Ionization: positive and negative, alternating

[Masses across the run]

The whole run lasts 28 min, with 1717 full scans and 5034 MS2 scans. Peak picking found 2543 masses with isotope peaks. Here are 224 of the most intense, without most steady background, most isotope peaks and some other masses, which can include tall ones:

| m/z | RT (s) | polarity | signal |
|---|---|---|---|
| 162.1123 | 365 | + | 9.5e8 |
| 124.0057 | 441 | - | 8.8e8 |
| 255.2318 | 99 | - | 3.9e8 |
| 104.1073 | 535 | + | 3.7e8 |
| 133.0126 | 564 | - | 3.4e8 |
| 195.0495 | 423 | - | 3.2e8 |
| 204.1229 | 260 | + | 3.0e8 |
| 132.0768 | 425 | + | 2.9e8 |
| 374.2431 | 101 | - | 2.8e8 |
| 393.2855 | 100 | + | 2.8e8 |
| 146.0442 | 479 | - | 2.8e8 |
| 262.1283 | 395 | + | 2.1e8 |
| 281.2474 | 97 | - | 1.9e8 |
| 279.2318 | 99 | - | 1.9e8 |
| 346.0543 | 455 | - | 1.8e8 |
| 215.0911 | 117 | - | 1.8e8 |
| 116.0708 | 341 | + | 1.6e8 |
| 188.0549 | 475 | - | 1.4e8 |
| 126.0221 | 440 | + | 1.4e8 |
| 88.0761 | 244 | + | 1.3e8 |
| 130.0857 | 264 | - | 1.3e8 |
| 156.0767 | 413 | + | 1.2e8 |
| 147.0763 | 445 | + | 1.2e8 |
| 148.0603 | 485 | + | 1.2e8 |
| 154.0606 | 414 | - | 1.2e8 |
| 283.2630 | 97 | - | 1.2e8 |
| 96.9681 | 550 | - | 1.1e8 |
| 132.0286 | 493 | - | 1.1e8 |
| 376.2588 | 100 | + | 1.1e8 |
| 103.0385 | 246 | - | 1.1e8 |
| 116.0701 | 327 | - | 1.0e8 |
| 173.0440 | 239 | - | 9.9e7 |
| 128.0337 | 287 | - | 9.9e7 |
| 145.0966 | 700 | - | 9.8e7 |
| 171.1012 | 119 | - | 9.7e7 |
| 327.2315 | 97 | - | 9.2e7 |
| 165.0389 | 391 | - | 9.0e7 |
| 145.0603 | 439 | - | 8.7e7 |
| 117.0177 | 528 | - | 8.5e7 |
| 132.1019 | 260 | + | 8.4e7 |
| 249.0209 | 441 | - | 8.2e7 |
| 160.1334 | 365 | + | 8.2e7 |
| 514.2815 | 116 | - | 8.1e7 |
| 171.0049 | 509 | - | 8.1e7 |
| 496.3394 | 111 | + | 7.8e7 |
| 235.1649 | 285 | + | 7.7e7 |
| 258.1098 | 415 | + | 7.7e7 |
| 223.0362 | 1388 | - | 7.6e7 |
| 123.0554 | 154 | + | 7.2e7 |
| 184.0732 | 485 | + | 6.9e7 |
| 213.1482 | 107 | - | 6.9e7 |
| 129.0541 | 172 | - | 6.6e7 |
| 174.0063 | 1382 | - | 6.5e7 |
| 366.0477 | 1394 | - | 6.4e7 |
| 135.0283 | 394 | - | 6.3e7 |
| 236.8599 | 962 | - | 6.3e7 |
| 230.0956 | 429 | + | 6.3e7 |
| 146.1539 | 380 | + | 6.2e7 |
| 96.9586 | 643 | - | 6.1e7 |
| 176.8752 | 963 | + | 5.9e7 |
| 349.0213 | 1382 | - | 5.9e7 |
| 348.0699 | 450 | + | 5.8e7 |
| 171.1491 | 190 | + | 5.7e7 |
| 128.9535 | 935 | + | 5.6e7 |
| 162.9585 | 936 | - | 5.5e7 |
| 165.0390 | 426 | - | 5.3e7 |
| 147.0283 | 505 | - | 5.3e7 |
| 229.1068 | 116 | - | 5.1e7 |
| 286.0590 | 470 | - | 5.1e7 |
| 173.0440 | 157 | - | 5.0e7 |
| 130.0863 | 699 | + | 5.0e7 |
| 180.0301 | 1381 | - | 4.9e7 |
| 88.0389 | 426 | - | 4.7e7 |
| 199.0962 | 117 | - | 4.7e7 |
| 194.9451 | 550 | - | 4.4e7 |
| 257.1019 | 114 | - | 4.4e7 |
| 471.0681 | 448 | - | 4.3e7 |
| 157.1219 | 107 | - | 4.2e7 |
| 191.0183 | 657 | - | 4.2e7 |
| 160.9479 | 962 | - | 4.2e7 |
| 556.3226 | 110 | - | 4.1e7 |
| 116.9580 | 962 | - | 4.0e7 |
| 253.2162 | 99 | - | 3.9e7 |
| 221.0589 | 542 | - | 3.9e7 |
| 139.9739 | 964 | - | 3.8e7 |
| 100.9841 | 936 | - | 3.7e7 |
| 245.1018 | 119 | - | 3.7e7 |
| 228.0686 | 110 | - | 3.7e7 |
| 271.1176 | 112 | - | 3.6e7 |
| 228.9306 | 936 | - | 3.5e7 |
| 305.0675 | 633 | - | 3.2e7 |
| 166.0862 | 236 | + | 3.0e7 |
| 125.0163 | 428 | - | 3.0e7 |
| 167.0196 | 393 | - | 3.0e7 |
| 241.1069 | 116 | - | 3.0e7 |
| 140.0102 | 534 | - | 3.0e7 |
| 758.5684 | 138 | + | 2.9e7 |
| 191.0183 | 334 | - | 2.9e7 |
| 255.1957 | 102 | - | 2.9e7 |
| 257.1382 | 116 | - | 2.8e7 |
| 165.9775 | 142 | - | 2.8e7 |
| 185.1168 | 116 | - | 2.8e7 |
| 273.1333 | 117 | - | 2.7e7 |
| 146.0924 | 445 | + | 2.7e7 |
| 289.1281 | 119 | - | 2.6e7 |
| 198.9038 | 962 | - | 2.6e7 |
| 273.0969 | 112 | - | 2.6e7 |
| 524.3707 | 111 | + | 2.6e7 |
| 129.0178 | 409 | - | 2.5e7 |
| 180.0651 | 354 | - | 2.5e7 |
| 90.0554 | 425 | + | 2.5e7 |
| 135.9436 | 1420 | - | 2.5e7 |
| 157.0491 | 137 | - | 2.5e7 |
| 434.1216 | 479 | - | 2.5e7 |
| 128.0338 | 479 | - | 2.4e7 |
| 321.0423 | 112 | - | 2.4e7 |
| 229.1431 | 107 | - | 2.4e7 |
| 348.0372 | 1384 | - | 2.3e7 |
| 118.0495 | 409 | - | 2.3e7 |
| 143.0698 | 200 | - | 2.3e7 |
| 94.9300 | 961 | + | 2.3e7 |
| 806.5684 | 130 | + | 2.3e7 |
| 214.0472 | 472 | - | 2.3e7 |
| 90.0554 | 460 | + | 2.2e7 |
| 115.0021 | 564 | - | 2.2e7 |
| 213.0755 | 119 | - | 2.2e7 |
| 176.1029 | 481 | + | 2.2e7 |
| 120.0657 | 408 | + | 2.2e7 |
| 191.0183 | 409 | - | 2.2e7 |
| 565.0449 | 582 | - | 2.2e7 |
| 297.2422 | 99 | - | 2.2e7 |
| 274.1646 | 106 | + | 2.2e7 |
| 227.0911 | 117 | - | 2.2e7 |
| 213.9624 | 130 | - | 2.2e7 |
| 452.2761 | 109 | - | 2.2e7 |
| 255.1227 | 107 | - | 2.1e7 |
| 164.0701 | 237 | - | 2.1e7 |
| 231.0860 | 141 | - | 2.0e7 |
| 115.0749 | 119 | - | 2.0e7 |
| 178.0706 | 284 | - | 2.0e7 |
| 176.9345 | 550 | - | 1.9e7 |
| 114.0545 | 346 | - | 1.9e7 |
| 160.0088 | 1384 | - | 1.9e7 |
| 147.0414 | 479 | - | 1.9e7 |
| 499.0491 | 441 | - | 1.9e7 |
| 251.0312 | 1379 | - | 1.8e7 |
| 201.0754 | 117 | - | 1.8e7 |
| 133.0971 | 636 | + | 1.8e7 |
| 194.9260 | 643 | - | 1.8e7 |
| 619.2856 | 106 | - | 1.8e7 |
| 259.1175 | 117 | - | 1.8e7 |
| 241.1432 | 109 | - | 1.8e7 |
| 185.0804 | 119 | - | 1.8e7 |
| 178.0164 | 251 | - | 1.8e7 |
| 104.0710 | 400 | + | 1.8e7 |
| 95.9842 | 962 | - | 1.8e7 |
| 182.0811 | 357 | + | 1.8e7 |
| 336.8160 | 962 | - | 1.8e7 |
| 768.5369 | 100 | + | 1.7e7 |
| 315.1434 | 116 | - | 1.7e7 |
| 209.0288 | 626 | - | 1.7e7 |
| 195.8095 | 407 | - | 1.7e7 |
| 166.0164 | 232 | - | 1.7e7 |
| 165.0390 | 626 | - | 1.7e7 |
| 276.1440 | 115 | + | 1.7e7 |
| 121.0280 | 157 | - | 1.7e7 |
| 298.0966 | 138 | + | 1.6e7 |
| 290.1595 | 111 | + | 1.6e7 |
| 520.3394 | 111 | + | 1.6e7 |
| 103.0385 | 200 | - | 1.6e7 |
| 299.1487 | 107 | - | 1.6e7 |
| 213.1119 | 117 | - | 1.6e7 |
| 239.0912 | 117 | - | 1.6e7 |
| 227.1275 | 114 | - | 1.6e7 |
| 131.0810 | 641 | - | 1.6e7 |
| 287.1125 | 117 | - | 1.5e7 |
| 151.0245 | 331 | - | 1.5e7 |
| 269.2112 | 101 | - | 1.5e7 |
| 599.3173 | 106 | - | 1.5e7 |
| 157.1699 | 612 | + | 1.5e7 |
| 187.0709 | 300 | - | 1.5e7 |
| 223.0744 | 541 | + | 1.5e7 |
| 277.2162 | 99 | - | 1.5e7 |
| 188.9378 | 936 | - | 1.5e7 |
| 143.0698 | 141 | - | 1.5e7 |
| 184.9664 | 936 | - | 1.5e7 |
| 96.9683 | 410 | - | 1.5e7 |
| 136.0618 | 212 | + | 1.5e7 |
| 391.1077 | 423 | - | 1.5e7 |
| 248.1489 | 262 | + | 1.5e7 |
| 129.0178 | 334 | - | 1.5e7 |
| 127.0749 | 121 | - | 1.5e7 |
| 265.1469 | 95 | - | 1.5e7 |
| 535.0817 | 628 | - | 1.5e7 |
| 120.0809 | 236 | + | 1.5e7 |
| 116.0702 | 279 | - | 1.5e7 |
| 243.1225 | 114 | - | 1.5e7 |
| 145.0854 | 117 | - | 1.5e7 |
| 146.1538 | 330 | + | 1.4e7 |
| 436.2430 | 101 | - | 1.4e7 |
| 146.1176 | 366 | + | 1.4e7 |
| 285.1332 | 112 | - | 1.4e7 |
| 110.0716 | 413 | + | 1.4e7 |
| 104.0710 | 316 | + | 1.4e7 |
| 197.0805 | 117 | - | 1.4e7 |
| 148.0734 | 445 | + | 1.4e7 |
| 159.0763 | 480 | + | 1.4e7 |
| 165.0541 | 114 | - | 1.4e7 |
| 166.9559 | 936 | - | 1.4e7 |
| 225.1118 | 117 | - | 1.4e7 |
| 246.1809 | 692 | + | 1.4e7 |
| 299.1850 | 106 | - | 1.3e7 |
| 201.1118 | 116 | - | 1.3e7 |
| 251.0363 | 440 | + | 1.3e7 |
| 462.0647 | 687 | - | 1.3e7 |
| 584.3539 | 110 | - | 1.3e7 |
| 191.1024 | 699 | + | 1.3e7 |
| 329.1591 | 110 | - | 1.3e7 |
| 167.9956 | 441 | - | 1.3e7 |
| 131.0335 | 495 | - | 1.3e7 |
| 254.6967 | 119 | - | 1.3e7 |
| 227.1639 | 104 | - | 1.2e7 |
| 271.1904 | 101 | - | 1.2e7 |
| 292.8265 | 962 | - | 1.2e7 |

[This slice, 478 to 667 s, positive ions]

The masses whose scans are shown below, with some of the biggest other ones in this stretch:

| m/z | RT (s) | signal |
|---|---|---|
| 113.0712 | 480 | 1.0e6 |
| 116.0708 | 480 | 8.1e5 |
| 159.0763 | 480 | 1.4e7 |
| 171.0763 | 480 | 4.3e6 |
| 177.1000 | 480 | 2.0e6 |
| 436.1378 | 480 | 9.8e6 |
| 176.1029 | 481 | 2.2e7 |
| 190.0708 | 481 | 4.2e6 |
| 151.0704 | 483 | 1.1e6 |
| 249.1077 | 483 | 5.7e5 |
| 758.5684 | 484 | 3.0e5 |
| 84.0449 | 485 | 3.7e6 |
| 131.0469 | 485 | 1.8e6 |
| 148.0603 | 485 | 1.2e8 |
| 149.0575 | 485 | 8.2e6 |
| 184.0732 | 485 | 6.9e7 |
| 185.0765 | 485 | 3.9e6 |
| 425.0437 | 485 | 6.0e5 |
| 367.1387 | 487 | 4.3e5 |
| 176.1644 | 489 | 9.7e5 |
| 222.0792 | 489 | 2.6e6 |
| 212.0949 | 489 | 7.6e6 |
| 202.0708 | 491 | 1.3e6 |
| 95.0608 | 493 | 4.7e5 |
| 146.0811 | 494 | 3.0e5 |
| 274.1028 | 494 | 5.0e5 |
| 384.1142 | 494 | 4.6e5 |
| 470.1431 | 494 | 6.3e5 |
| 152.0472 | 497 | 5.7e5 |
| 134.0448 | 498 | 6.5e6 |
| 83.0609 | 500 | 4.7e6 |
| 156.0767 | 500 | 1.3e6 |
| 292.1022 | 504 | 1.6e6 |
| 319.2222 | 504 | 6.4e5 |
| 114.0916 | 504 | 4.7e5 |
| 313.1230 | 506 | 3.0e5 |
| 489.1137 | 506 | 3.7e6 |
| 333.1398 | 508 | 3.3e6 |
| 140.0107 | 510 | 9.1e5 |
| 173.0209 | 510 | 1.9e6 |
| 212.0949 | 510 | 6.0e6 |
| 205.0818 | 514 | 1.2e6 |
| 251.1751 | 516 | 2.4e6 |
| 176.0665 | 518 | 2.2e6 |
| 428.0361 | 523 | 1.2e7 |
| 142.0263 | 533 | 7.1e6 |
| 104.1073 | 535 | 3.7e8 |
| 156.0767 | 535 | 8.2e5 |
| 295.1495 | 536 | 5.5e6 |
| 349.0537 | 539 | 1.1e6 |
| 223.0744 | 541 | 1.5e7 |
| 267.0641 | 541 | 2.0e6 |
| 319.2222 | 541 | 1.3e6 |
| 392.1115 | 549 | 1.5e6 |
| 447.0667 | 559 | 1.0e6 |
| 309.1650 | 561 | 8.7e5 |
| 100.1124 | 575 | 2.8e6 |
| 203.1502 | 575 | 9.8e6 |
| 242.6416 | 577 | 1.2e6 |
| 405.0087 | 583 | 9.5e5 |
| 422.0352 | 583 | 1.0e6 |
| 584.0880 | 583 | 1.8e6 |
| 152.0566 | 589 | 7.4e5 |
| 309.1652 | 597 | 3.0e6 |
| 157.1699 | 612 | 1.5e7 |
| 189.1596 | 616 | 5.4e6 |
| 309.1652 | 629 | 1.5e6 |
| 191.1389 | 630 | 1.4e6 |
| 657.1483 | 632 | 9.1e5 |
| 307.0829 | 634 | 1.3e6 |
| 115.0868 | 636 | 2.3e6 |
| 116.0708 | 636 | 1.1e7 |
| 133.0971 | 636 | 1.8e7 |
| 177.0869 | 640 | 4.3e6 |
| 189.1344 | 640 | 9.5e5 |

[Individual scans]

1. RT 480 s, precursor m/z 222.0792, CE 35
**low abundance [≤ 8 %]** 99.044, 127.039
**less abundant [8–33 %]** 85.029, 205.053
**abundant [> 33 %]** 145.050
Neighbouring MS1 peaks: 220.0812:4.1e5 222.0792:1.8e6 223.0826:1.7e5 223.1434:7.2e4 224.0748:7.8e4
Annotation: Composition C8H16NO4S+; not identified further. Confidence 0.97.
Annotated peaks: m/z 205.053 C8H13O4S+ (NH3 lost); m/z 145.050 C6H9O4+ (C2H7NS lost); m/z 127.039 C6H7O3+; m/z 99.044 C5H7O2+; m/z 85.029 C4H5O2+

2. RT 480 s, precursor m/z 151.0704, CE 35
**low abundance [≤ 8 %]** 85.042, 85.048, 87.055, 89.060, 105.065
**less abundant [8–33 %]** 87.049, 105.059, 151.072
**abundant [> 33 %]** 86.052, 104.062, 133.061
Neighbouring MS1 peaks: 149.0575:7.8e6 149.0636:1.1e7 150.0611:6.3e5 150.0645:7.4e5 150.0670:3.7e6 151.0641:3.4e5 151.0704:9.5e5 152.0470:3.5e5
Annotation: Losses from the precursor: H2O to 133.061. Formula: undetermined. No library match.

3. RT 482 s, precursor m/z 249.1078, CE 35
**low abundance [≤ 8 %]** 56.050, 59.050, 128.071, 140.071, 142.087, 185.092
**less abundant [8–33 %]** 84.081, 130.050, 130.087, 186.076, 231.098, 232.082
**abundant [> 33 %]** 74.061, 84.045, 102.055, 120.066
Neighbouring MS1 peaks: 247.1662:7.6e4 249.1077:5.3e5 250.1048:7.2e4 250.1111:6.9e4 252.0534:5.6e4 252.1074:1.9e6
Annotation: Likely gamma-glutamylthreonine, CC(O)C(NC(=O)CCC(N)C(=O)O)C(=O)O (C9H16N2O6, [M+H]+). Confidence 0.77. Class: Carboxylic acids and derivatives.
Possible structures for C9H16N2O6 [M+H]+ (probability): gamma-glutamylthreonine, CC(O)C(NC(=O)CCC(N)C(=O)O)C(=O)O, p=0.77; not listed, p=0.23
Annotated peaks: m/z 232.082 C9H14NO6+ (NH3 lost); m/z 231.098 C9H15N2O5+ (H2O lost); m/z 186.076 C8H12NO4+ (CH5NO2 lost); m/z 185.092 C8H13N2O3+ (CH2O2 + H2O lost); m/z 140.071 C7H10NO2+; m/z 130.087 C6H12NO2+; m/z 130.050 C5H8NO3+ (*C(=O)CCC(N)C(=O)O); m/z 120.066 C4H10NO3+ (*NC(C(=O)O)C(C)O); m/z 102.055 C4H8NO2+ (*CCC(N)C(=O)O); m/z 84.081 C5H10N+; m/z 84.045 C4H6NO+; m/z 74.061 C3H8NO+

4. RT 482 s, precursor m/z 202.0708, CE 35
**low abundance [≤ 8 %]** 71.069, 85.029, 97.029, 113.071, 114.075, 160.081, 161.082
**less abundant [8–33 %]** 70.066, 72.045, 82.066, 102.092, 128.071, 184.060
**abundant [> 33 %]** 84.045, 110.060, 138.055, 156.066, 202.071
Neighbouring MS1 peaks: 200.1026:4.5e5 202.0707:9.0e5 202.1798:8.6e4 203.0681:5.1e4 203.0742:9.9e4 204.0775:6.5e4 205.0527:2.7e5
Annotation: Composition C8H12NO5+; not identified further. Confidence 0.99. Class: Carboxylic acids and derivatives.
Possible structures for C8H13NO6 [M+H-H2O]+ (probability): 2-(1-carboxyethylamino)pentanedioic acid, CC(NC(CCC(=O)O)C(=O)O)C(=O)O, p=0.18; not listed, p=0.82
Annotated peaks: m/z 202.071 C8H12NO5+ (precursor); m/z 184.060 C8H10NO4+ (H2O lost); m/z 156.066 C7H10NO3+ (CH2O2 lost); m/z 138.055 C7H8NO2+ (CH2O2 + H2O lost); m/z 128.071 C6H10NO2+ (C2H2O3 lost); m/z 110.060 C6H8NO+ (C2H4O4 lost); m/z 102.092 C5H12NO+ (C3O4 lost); m/z 97.029 C5H5O2+; m/z 85.029 C4H5O2+; m/z 84.045 C4H6NO+; m/z 82.066 C5H8N+; m/z 72.045 C3H6NO+; m/z 70.066 C4H8N+

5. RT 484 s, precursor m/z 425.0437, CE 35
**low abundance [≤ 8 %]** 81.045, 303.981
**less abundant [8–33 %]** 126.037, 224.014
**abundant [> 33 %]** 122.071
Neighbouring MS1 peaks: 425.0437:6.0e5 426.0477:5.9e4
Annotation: Composition C12H19N4O7P2S+; not identified further. Confidence 1.00. Class: Diazines.
Annotated peaks: m/z 126.037 C6H8NS+

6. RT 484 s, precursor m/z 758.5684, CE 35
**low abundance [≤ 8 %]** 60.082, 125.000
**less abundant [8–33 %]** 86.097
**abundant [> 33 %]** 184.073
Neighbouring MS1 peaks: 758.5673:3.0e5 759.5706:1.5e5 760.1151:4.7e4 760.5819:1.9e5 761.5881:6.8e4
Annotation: [M+H]+ of PC 34:2, C42H80NO8P (rule-based lipid annotation). Only the total of carbons and double bonds is known.
Annotated peaks: m/z 184.073 C5H15NO4P+; m/z 125.000 C2H6O4P+; m/z 86.097 C5H12N+

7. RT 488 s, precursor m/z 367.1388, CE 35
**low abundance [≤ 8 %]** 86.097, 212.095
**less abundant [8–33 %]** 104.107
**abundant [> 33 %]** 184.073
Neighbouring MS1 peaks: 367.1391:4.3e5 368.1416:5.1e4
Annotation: Composition C10H29N2O8P2+; not identified further. This ion alone may not settle the call. Confidence 0.96.
Annotated peaks: m/z 184.073 C5H15NO4P+; m/z 104.107 C5H14NO+; m/z 86.097 C5H12N+

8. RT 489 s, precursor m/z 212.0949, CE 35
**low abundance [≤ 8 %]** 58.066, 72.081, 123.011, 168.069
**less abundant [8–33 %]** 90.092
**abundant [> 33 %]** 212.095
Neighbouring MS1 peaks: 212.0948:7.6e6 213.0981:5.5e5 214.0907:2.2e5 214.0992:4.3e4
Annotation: Composition C7H18NO4S+; not identified further. Confidence 1.00. Class: Organic sulfonic acids and derivatives.
Annotated peaks: m/z 212.095 C7H18NO4S+ (precursor); m/z 168.069 C5H14NO3S+ (C2H4O lost); m/z 123.011 C3H7O3S+ (C4H11NO lost); m/z 90.092 C4H12NO+; m/z 72.081 C4H10N+; m/z 58.066 C3H8N+

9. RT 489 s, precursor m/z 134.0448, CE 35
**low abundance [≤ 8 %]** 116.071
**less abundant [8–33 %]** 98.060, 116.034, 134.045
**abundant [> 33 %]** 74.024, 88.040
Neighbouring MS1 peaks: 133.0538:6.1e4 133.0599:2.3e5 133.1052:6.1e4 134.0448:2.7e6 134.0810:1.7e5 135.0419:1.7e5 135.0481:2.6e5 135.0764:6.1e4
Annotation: [M+H]+ of C4H7NO4: Aspartic acid, NC(CC(=O)O)C(=O)O. Confidence 0.97. Class: Carboxylic acids and derivatives.
Possible structures for C4H7NO4 [M+H]+ (probability): Aspartic acid, NC(CC(=O)O)C(=O)O, p=0.97; not listed, p=0.03
Annotated peaks: m/z 134.045 C4H8NO4+ (precursor); m/z 116.034 C4H6NO3+ (H2O lost); m/z 88.040 C3H6NO2+ (CH2O2 lost); m/z 74.024 C2H4NO2+ (C2H4O2 lost)

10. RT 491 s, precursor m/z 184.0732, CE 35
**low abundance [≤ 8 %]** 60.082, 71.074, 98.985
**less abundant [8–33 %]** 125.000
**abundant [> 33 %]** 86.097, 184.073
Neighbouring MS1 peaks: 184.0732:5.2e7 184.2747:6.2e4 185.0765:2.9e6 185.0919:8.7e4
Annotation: Composition C5H15NO4P+; not identified further. Confidence 1.00.
Annotated peaks: m/z 184.073 C5H15NO4P+ (precursor); m/z 125.000 C2H6O4P+ (C3H9N lost); m/z 98.985 H4O4P+ (C5H11N lost); m/z 86.097 C5H12N+ (H3PO4 lost); m/z 60.082 C3H10N+

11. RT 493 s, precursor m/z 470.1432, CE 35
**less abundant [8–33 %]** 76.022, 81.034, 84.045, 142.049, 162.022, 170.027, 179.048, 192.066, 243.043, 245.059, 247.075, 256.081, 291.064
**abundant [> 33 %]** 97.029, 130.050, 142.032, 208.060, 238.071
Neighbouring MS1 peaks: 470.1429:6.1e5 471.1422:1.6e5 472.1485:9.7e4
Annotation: Ion C16H28N3O11S+, likely [M+H]+ of C16H27N3O11S; structure open. Confidence 0.90. Class: Carboxylic acids and derivatives.
Possible structures for C16H27N3O11S [M+H]+ (probability): O=C(O)CNC(=O)C(CS)NC(=O)CCC(NCC(=O)C(O)C(O)C(O)CO)C(=O)O (in silico), p=0.07; O=CC(NC(CCC(=O)NC(CS)C(=O)NCC(=O)O)C(=O)O)C(O)C(O)C(O)CO (in silico), p=0.06; not listed, p=0.87
Annotated peaks: m/z 208.060 C10H10NO4+; m/z 192.066 C10H10NO3+; m/z 170.027 C7H8NO2S+; m/z 162.022 C5H8NO3S+; m/z 142.049 C6H8NO3+; m/z 142.032 C6H8NOS+; m/z 130.050 C5H8NO3+; m/z 97.029 C5H5O2+; m/z 84.045 C4H6NO+; m/z 81.034 C5H5O+; m/z 76.022 C2H6NS+

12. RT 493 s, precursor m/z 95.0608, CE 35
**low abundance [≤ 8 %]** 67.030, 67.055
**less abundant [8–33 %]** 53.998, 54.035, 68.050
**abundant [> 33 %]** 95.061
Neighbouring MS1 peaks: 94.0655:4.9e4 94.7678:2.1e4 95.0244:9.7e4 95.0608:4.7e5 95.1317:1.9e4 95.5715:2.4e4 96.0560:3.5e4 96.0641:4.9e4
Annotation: Composition C5H7N2+; not identified further. Confidence 0.93.
Annotated peaks: m/z 95.061 C5H7N2+ (precursor); m/z 68.050 C4H6N+ (HCN lost); m/z 67.030 C3H3N2+ (C2H4 lost); m/z 54.035 C3H4N+ (C2H3N lost)

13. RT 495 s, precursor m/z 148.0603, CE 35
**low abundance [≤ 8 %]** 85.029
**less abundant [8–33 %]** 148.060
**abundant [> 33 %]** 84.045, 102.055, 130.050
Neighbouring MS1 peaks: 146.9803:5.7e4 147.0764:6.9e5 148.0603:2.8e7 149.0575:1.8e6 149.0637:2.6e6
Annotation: [M+H]+ of C5H9NO4; probably glutamic acid, NC(CCC(=O)O)C(=O)O or a near isomer. Confidence 0.75. Class: Carboxylic acids and derivatives.
Possible structures for C5H9NO4 [M+H]+ (probability): glutamic acid, NC(CCC(=O)O)C(=O)O, p=0.47; not listed, p=0.53
Annotated peaks: m/z 148.060 C5H10NO4+ (precursor); m/z 130.050 C5H8NO3+ (H2O lost); m/z 102.055 C4H8NO2+ (CH2O2 lost); m/z 84.045 C4H6NO+ (CH2O2 + H2O lost)

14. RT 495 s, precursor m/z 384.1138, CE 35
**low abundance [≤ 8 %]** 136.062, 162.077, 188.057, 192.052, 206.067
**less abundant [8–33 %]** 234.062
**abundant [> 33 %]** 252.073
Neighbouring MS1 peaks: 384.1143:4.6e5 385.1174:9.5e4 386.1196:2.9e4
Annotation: Putatively S-N6-succinyladenosine (C14H17N5O8, [M+H]+): C1(n2cnc3c(NC(CC(=O)O)C(=O)O)ncnc32)OC(CO)C(O)C1O Isomers are not excluded. (Purine nucleosides).
Annotated peaks: m/z 252.073 C9H10N5O4+ (*n1cnc2c(NC(CC(=O)O)C(=O)O)ncnc21)

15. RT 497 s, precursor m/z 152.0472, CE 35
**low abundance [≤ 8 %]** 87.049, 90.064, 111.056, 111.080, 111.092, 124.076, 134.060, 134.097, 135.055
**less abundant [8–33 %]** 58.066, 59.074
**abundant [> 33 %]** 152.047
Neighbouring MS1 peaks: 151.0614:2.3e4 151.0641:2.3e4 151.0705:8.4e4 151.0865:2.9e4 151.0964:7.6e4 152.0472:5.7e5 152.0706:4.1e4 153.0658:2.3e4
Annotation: Tentative composition C6H11KNO+. This ion alone may not settle the call. Confidence 0.87.
Annotated peaks: m/z 152.047 C6H11KNO+ (precursor); m/z 58.066 C3H8N+ (C3H3KO lost)

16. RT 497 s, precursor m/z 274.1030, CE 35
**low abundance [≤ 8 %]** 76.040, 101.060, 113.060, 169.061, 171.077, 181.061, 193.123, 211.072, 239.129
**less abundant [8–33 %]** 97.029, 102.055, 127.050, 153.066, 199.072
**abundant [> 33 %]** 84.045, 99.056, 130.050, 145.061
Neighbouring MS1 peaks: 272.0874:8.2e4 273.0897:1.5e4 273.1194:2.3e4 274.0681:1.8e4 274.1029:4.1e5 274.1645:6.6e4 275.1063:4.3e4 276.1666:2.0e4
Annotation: [M+H]+ of C10H15N3O6; best candidate, uncertain: C=C(NC(=O)CCC(N)C(=O)O)C(=O)NCC(=O)O. Confidence 0.53. Class: Carboxylic acids and derivatives.
Possible structures for C10H15N3O6 [M+H]+ (probability): C=C(NC(=O)CCC(N)C(=O)O)C(=O)NCC(=O)O, p=0.53; not listed, p=0.47
Annotated peaks: m/z 211.072 C9H11N2O4+ (CH5NO2 lost); m/z 199.072 C8H11N2O4+ (C2H5NO2 lost); m/z 181.061 C8H9N2O3+ (C2H7NO3 lost); m/z 171.077 C7H11N2O3+; m/z 169.061 C7H9N2O3+; m/z 153.066 C7H9N2O2+; m/z 145.061 C5H9N2O3+; m/z 130.050 C5H8NO3+; m/z 127.050 C5H7N2O2+; m/z 113.060 C6H9O2+; m/z 102.055 C4H8NO2+; m/z 99.056 C4H7N2O+; m/z 97.029 C5H5O2+; m/z 84.045 C4H6NO+; m/z 76.040 C2H6NO2+

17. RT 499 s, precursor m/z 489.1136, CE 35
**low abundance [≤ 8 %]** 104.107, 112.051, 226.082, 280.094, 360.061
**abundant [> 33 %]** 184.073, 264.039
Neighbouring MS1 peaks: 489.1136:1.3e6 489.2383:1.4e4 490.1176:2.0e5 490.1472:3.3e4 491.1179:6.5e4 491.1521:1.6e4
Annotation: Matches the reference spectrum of Citicoline. Formula C14H26N4O11P2, ion [M+H]+, structure n1c(N)ccn(C2OC(COP(=O)(O)OP(=O)([O-])OCC[N+](C)(C)C)C(O)C2O)c1=O. Compound class: Nucleosides, nucleotides, and analogues / Pyrimidine nucleotides.
Annotated peaks: m/z 104.107 C5H14NO+ choline

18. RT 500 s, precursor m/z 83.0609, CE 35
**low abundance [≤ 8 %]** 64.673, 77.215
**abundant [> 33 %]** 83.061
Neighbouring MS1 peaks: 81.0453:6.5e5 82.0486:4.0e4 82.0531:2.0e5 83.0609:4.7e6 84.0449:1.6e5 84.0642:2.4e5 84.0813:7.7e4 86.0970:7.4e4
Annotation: Tentative composition C4H7N2+. This ion alone may not settle the call.

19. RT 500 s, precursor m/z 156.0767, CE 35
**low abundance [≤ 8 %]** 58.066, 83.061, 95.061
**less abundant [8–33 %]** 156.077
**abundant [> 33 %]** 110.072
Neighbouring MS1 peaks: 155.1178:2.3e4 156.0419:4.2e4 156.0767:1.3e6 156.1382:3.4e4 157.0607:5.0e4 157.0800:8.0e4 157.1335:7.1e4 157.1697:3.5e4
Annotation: [M+H]+ of C6H9N3O2; best candidate, uncertain: histidine, NC(Cc1c[nH]cn1)C(=O)O. Confidence 0.60. Class: Carboxylic acids and derivatives.
Possible structures for C6H9N3O2 [M+H]+ (probability): histidine, NC(Cc1c[nH]cn1)C(=O)O, p=0.60; not listed, p=0.40
Annotated peaks: m/z 156.077 C6H10N3O2+ (precursor); m/z 110.072 C5H8N3+ (CH2O2 lost); m/z 95.061 C5H7N2+ (CH3NO2 lost)

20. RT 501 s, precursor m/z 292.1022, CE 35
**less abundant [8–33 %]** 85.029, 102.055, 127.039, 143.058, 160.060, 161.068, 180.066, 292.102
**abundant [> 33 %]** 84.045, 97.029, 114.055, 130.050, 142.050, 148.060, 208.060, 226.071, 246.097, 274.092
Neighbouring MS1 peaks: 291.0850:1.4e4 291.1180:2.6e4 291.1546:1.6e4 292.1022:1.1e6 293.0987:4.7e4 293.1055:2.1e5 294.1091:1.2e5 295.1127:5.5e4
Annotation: Composition C11H18NO8+; not identified further. Confidence 1.00. Class: Carboxylic acids and derivatives.
Annotated peaks: m/z 292.102 C11H18NO8+ (precursor); m/z 274.092 C11H16NO7+ (H2O lost); m/z 246.097 C10H16NO6+ (CH2O2 lost); m/z 226.071 C10H12NO5+; m/z 208.060 C10H10NO4+; m/z 180.066 C9H10NO3+; m/z 160.060 C6H10NO4+; m/z 148.060 C5H10NO4+; m/z 142.050 C6H8NO3+; m/z 130.050 C5H8NO3+; m/z 127.039 C6H7O3+; m/z 114.055 C5H8NO2+; m/z 102.055 C4H8NO2+; m/z 97.029 C5H5O2+; m/z 85.029 C4H5O2+; m/z 84.045 C4H6NO+

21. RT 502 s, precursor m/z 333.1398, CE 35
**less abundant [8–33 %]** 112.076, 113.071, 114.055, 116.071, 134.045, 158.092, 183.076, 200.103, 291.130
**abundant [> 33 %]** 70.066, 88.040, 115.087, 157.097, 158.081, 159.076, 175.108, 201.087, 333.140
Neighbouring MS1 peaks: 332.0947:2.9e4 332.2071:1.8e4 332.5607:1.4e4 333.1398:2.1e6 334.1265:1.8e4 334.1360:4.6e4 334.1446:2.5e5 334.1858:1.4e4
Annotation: Ion C12H21N4O7+, likely [M+H]+ of C12H20N4O7; structure open. Confidence 0.98. Class: Carboxylic acids and derivatives.
Possible structures for C12H20N4O7 [M+H]+ (probability): CC(=O)NC(CCCNC(=N)NC(CC(=O)O)C(=O)O)C(=O)O (in silico), p=0.22; not listed, p=0.78
Annotated peaks: m/z 333.140 C12H21N4O7+ (precursor); m/z 291.130 C10H19N4O6+ (C2H2O lost); m/z 201.087 C8H13N2O4+; m/z 200.103 C8H14N3O3+; m/z 183.076 C8H11N2O3+; m/z 175.108 C7H15N2O3+; m/z 159.076 C6H11N2O3+; m/z 158.092 C6H12N3O2+; m/z 158.081 C7H12NO3+; m/z 157.097 C7H13N2O2+; m/z 134.045 C4H8NO4+; m/z 116.071 C5H10NO2+; m/z 115.087 C5H11N2O+; m/z 114.055 C5H8NO2+; m/z 113.071 C5H9N2O+; m/z 112.076 C6H10NO+; m/z 88.040 C3H6NO2+; m/z 70.066 C4H8N+

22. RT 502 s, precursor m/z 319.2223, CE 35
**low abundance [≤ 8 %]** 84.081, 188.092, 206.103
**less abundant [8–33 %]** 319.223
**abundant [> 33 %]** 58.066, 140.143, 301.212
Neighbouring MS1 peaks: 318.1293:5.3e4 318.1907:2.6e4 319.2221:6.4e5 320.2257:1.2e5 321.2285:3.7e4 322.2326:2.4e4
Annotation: Ion C15H31N2O5+, likely [M+H]+ of C15H30N2O5; structure open. Confidence 0.81. Class: Organooxygen compounds.
Possible structures for C15H30N2O5 [M+H]+ (probability): CC1(C)CC(NC(C=O)C(O)C(O)C(O)CO)CC(C)(C)N1 (in silico), p=0.20; not listed, p=0.80
Annotated peaks: m/z 319.223 C15H31N2O5+ (precursor); m/z 301.212 C15H29N2O4+ (H2O lost); m/z 188.092 C8H14NO4+; m/z 140.143 C9H18N+; m/z 58.066 C3H8N+

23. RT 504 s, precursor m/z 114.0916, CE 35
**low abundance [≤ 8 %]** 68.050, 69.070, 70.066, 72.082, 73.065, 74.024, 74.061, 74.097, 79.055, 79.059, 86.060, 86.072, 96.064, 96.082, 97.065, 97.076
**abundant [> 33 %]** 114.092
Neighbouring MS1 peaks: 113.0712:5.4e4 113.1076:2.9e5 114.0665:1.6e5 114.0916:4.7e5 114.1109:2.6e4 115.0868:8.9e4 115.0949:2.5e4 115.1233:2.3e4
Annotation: Composition C6H12NO+; not identified further. Confidence 1.00.
Annotated peaks: m/z 114.092 C6H12NO+ (precursor); m/z 97.065 C6H9O+ (NH3 lost); m/z 96.082 C6H10N+ (H2O lost); m/z 86.060 C4H8NO+ (C2H4 lost); m/z 79.055 C6H7+ (H2O + NH3 lost); m/z 74.061 C3H8NO+ (C3H4 lost); m/z 73.065 C4H9O+ (C2H3N lost); m/z 72.082 C4H10N+ (C2H2O lost); m/z 70.066 C4H8N+ (C2H4O lost); m/z 69.070 C5H9+ (CH3NO lost); m/z 68.050 C4H6N+ (C2H6O lost)

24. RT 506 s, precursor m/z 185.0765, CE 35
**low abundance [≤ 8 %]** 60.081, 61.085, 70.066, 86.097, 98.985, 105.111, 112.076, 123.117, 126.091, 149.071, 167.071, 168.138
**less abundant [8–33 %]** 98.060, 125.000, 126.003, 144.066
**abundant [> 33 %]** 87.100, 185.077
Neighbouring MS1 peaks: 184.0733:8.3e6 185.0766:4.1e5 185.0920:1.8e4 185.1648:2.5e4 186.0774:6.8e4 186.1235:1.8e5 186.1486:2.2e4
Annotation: Losses from the precursor: C3H9N to 126.003, H3PO4 to 87.100. By mass alone: 86.097 C5H12N+, 60.081 C3H10N+. Formula: undetermined. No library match.

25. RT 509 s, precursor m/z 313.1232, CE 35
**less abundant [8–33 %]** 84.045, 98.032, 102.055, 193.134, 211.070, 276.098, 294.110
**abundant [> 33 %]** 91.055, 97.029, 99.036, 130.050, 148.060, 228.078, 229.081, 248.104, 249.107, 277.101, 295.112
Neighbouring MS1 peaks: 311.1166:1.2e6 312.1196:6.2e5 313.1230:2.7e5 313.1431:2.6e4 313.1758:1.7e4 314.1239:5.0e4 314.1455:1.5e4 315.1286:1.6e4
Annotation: Losses from the precursor: H2O to 295.112, 2 H2O to 277.101, CH2O2 + H2O to 249.107. By mass alone: 102.055 C4H8NO2+. Formula: undetermined. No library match.

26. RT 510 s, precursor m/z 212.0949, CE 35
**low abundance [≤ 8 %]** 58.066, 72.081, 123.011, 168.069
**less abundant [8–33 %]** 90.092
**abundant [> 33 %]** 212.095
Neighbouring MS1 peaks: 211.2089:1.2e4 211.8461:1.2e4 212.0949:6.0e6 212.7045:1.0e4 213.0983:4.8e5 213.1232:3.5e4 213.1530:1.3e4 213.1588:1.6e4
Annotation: Composition C7H18NO4S+; not identified further. Confidence 1.00. Class: Organic sulfonic acids and derivatives.
Annotated peaks: m/z 212.095 C7H18NO4S+ (precursor); m/z 168.069 C5H14NO3S+ (C2H4O lost); m/z 123.011 C3H7O3S+ (C4H11NO lost); m/z 90.092 C4H12NO+; m/z 72.081 C4H10N+; m/z 58.066 C3H8N+

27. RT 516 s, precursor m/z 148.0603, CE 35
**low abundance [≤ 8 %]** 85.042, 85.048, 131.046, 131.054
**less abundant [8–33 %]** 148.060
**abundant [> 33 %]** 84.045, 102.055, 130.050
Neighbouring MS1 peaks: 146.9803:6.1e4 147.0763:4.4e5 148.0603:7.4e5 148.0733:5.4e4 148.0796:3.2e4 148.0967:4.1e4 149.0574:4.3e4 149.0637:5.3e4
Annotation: Putatively glutamic acid (C5H9NO4, [M+H]+): NC(CCC(=O)O)C(=O)O Isomers are not excluded. (Organic acids and derivatives / Carboxylic acids and derivatives).
Annotated peaks: m/z 148.060 C5H10NO4+ (precursor); m/z 130.050 C5H8NO3+ (H2O lost); m/z 102.055 C4H8NO2+ (CH2O2 lost); m/z 84.045 C4H6NO+ (CH2O2 + H2O lost)

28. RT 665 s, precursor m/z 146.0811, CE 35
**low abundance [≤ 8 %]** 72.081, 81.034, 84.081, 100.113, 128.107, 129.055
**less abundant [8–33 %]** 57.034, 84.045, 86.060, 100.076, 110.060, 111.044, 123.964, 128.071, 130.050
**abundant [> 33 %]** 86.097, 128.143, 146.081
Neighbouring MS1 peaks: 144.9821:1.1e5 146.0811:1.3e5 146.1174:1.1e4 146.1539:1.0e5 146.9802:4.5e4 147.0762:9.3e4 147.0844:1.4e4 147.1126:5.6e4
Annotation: Ion C6H12NO3+, likely [M+H]+ of C6H11NO3; structure open. Confidence 0.79. The spectrum may be mixed.
Annotated peaks: m/z 146.081 C6H12NO3+ (precursor); m/z 130.050 C5H8NO3+ (CH4 lost); m/z 129.055 C6H9O3+ (NH3 lost); m/z 128.071 C6H10NO2+ (H2O lost); m/z 111.044 C6H7O2+ (H2O + NH3 lost); m/z 110.060 C6H8NO+ (2 H2O lost); m/z 100.076 C5H10NO+ (CH2O2 lost); m/z 86.060 C4H8NO+ (C2H4O2 lost); m/z 84.081 C5H10N+ (CH2O3 lost); m/z 84.045 C4H6NO+ (C2H6O2 lost); m/z 81.034 C5H5O+; m/z 72.081 C4H10N+ (C2H2O3 lost); m/z 57.034 C3H5O+ (C3H7NO2 lost)

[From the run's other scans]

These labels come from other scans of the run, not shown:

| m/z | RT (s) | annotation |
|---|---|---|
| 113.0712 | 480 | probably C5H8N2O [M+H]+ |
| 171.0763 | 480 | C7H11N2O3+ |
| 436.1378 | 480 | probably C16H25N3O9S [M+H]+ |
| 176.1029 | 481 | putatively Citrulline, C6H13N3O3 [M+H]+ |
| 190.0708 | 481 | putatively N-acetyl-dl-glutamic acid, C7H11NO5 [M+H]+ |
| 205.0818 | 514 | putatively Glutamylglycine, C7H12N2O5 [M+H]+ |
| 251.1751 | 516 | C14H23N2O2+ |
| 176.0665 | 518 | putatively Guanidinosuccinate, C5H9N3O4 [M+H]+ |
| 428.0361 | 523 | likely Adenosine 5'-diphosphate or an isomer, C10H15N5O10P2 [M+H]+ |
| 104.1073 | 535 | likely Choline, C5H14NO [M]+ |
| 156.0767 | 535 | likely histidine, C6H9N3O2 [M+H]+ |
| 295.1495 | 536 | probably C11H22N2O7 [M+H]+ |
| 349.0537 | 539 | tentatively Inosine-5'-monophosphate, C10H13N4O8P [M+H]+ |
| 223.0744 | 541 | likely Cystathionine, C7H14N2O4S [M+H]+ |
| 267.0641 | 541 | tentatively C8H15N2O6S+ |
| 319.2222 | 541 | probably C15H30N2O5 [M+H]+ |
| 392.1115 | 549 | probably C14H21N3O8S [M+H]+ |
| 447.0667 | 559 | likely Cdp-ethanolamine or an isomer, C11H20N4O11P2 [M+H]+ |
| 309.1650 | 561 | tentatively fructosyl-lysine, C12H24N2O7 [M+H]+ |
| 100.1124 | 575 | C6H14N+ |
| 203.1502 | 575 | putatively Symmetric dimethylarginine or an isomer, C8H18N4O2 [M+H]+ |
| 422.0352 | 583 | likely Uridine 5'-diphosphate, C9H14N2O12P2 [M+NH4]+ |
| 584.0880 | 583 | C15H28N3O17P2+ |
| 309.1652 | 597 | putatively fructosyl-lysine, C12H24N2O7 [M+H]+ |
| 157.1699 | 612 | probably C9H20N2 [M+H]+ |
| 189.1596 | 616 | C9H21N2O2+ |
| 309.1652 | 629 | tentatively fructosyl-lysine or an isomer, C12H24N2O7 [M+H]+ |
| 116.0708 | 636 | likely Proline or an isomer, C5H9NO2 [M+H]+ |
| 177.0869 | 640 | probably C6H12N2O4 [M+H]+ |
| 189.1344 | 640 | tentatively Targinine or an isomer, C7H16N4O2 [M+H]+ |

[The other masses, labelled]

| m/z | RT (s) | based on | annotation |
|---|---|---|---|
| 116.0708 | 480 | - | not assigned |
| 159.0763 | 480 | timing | probably [M+H-NH3]+ of the molecule that gives 176.1029 (putatively Citrulline) |
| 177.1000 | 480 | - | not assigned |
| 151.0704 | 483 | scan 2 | not assigned |
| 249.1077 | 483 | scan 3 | likely gamma-glutamylthreonine, C9H16N2O6 [M+H]+ |
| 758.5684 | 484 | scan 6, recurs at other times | PC 34:2, C42H80NO8P [M+H]+ (perhaps background, or a peak's tail) |
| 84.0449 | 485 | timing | probably an in-source fragment of the molecule that gives 148.0603 (likely glutamic acid or an isomer) |
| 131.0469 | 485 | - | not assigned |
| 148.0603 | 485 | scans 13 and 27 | likely glutamic acid or an isomer, C5H9NO4 [M+H]+ |
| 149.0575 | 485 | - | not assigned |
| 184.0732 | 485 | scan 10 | C5H15NO4P+ |
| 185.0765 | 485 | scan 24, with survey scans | probably an isotope peak of 184.0732 |
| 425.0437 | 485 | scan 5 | C12H19N4O7P2S+ |
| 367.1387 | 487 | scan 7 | probably C10H29N2O8P2+ |
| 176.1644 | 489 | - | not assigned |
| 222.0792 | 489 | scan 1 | C8H16NO4S+ |
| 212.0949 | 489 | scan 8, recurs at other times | C7H18NO4S+ (perhaps background, or a peak's tail) |
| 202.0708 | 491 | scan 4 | C8H12NO5+ |
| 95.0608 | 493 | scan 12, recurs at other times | C5H7N2+ (perhaps background, or a peak's tail) |
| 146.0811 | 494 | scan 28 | probably C6H11NO3 [M+H]+ (the spectrum may be mixed) |
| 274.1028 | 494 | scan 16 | tentatively C=C(NC(=O)CCC(N)C(=O)O)C(=O)NCC(=O)O, C10H15N3O6 [M+H]+ |
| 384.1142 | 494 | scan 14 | putatively S-N6-succinyladenosine, C14H17N5O8 [M+H]+ |
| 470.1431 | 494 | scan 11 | probably C16H27N3O11S [M+H]+ |
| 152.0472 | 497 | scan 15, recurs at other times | tentatively C6H11KNO+ (perhaps background, or a peak's tail) |
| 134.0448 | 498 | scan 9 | Aspartic acid, C4H7NO4 [M+H]+ |
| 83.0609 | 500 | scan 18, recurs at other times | tentatively C4H7N2+ (perhaps background, or a peak's tail) |
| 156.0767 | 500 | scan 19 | tentatively histidine, C6H9N3O2 [M+H]+ |
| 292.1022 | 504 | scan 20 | C11H18NO8+ |
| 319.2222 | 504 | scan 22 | probably C15H30N2O5 [M+H]+ |
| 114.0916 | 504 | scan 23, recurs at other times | C6H12NO+ (perhaps background, or a peak's tail) |
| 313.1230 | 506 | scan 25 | not assigned |
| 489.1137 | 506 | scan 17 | putatively Citicoline, C14H26N4O11P2 [M+H]+ |
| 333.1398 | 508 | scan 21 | probably C12H20N4O7 [M+H]+ |
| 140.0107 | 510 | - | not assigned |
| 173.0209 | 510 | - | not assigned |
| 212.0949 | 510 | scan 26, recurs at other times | C7H18NO4S+ (perhaps background, or a peak's tail) |
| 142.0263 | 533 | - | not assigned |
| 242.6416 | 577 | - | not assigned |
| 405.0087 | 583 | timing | probably [M+H]+ of the molecule that gives 422.0352 (likely Uridine 5'-diphosphate) |
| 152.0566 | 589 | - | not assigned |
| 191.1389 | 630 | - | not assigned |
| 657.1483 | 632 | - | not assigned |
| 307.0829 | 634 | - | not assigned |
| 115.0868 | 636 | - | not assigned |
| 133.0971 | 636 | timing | probably [M+NH4]+ of the molecule that gives 116.0708 (likely Proline or an isomer) |

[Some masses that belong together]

- At 481 s, 2 masses probably come from one molecule, putatively Citrulline (C6H13N3O3): 176.1029 [M+H]+ and 159.0763 [M+H-NH3]+.
- At 485 s, 2 masses probably come from one molecule, likely glutamic acid or an isomer (C5H9NO4): 148.0603 [M+H]+ and 84.0449 fragment.
- At 583 s, 2 masses probably come from one molecule, likely Uridine 5'-diphosphate (C9H14N2O12P2): 422.0352 [M+NH4]+ and 405.0087 [M+H]+.
- At 636 s, 2 masses probably come from one molecule, likely Proline or an isomer (C5H9NO2): 116.0708 [M+H]+ and 133.0971 [M+NH4]+.